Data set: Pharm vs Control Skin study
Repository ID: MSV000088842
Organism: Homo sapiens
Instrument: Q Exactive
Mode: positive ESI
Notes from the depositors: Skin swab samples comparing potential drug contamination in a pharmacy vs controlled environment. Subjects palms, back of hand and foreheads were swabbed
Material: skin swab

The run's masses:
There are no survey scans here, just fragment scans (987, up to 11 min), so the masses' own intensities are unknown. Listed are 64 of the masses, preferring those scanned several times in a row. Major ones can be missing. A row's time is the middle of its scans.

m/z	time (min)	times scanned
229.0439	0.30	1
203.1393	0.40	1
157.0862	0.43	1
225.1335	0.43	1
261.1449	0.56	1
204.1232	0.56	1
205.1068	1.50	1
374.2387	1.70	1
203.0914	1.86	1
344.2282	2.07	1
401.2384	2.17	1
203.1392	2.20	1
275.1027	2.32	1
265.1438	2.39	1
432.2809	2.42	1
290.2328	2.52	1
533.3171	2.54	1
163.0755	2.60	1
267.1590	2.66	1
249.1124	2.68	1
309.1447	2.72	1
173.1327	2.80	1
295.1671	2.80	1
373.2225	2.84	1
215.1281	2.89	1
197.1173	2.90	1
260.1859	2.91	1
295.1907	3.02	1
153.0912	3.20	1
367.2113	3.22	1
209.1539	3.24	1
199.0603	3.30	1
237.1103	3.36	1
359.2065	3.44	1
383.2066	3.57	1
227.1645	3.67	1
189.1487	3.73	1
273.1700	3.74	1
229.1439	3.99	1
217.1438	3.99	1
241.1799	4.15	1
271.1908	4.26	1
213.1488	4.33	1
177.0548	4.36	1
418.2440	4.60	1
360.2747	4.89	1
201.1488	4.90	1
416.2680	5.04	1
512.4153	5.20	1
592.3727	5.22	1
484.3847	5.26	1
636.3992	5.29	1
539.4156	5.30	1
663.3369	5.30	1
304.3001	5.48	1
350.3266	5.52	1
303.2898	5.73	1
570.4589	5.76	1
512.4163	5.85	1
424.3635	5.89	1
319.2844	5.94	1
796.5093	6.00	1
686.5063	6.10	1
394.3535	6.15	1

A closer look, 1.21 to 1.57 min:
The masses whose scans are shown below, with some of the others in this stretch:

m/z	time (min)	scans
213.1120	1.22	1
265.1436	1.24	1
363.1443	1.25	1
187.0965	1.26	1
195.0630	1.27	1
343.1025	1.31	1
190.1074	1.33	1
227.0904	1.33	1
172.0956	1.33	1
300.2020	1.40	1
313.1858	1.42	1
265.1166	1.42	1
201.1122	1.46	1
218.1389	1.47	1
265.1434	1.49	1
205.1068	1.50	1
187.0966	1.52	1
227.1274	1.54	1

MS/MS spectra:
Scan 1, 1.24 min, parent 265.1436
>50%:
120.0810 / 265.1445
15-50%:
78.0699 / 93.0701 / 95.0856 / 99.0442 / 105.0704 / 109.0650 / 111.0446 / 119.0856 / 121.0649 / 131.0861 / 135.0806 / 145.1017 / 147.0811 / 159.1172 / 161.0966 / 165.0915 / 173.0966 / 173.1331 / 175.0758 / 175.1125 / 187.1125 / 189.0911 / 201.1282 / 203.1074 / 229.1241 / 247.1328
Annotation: Mass differences fit H2O to 247.1328, CH2O2 + H2O to 201.1282, C6H10O4 to 119.0856. Low-mass fragments fit 173.1331 C13H17+, 165.0915 C10H13O2+, 159.1172 C12H15+, 145.1017 C11H13+, 135.0806 C9H11O+, 131.0861 C10H11+, 121.0649 C8H9O+, 120.0810 C8H10N+, 119.0856 C9H11+, 111.0446 C6H7O2+, 109.0650 C7H9O+, 105.0704 C8H9+, 99.0442 C5H7O2+, 95.0856 C7H11+, 93.0701 C7H9+. Commonly read as 120.0810 (phenylalanine immonium), though other structures fit.

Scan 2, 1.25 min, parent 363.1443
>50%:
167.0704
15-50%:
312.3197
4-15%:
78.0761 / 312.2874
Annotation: Best ion formula, uncertain: C19H23O7+.
Peaks: 167.0704 C9H11O3+ (loss of C10H12O4)

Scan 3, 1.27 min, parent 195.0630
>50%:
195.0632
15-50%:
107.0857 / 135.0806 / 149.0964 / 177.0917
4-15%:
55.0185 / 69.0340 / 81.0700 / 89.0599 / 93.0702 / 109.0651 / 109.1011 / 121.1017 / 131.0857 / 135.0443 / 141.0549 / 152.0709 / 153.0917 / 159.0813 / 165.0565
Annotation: Best ion formula, uncertain: C8H12NaO4+.

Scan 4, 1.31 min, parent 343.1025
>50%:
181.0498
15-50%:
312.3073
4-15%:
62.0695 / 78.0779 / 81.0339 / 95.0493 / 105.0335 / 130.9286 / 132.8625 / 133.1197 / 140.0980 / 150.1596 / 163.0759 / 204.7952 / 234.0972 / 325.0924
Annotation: Best ion formula, uncertain: C15H19O9+. A better scan would help confirm this.
Peaks: 81.0339 C5H5O+; 95.0493 C6H7O+; 105.0335 C7H5O+; 163.0759 C10H11O2+ (loss of C5H8O7); 181.0498 C9H9O4+ (loss of C6H10O5); 325.0924 C15H17O8+ (loss of H2O)

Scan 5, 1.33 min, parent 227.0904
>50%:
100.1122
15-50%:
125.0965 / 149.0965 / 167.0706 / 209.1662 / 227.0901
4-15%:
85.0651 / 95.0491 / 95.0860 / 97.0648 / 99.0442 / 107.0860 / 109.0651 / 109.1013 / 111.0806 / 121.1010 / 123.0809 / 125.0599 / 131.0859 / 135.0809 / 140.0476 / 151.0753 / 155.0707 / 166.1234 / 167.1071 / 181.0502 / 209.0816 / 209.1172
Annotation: Low-mass fragments fit 167.1071 C10H15O2+, 167.0706 C9H11O3+, 155.0707 C8H11O3+, 149.0965 C10H13O+, 135.0809 C9H11O+, 125.0965 C8H13O+, 125.0599 C7H9O2+, 123.0809 C8H11O+, 121.1010 C9H13+, 111.0806 C7H11O+, 109.1013 C8H13+, 109.0651 C7H9O+, 107.0860 C8H11+, 99.0442 C5H7O2+, 97.0648 C6H9O+, 95.0860 C7H11+, 95.0491 C6H7O+, 85.0651 C5H9O+.

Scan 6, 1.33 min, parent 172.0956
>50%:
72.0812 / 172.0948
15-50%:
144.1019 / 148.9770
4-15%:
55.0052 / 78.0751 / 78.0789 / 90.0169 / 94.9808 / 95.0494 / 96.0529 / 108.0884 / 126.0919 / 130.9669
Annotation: Mass differences fit CO to 144.1019. Low-mass fragments fit 144.1019 C7H14NO2+, 126.0919 C7H12NO+, 95.0494 C6H7O+, 72.0812 C4H10N+.

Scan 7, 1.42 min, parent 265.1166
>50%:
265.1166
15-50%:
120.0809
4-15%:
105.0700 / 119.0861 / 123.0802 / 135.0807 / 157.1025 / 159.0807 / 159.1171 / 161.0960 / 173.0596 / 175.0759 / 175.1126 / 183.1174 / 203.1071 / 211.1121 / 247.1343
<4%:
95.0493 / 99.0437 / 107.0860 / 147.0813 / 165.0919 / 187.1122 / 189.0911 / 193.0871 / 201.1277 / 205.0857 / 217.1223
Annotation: Low-mass fragments fit 161.0960 C11H13O+, 135.0807 C9H11O+, 123.0802 C8H11O+, 120.0809 C8H10N+, 107.0860 C8H11+, 105.0700 C8H9+, 99.0437 C5H7O2+, 95.0493 C6H7O+. Commonly read as 120.0809 (phenylalanine immonium), though other structures fit.

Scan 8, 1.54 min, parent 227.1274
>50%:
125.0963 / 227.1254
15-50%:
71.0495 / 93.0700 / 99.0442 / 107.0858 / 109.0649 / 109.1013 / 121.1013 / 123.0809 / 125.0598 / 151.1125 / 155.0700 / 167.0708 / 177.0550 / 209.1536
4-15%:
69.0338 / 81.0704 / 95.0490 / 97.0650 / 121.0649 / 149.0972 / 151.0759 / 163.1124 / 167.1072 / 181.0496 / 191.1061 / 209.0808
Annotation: Mass differences fit 2 H2O to 191.1061, C2H4O2 to 167.1072, CH2O2 + H2O to 163.1124, C6H10O4 to 81.0704. Candidate ion formulas, none certain: C12H19O4+ 0.80. If right, neutral C12H18O4, [M+H]+. Assuming C12H19O4+: fragments: 191.1061 C12H15O2+, 167.1072 C10H15O2+, 167.0708 C9H11O3+, 163.1124 C11H15O+, 155.0700 C8H11O3+, 151.1125 C10H15O+, 151.0759 C9H11O2+, 149.0972 C10H13O+, 125.0963 C8H13O+, 125.0598 C7H9O2+, 123.0809 C8H11O+, 121.1013 C9H13+, 121.0649 C8H9O+, 109.1013 C8H13+, 109.0649 C7H9O+, 107.0858 C8H11+, 99.0442 C5H7O2+, 97.0650 C6H9O+, 95.0490 C6H7O+, 93.0700 C7H9+, 81.0704 C6H9+, 71.0495 C4H7O+, 69.0338 C4H5O+.

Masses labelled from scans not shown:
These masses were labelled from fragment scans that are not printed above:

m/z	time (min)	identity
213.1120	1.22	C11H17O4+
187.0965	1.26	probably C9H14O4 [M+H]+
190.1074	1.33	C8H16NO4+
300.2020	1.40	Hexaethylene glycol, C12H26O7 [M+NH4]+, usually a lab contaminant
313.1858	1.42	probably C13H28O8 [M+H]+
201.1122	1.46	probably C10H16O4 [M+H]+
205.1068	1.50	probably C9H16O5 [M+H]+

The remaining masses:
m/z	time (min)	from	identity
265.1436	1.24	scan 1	unlabelled
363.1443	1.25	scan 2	tentatively C19H23O7+
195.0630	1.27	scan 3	tentatively C8H12NaO4+
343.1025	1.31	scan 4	tentatively C15H19O9+
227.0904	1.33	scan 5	unlabelled
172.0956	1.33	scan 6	unlabelled
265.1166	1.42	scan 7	unlabelled
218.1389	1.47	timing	probably [M+NH4]+ of the molecule that gives 201.1122 (C10H16O4)
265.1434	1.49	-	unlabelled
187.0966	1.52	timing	probably [M+H-H2O]+ of the molecule that gives 205.1068 (C9H16O5)
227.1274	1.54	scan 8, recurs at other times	unlabelled (perhaps background, or a peak's tail)

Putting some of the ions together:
- At 1.46 min, 2 masses probably come from one molecule, C10H16O4: 201.1122 [M+H]+ and 218.1389 [M+NH4]+.
- At 1.50 min, 2 masses probably come from one molecule, C9H16O5: 205.1068 [M+H]+ and 187.0966 [M+H-H2O]+.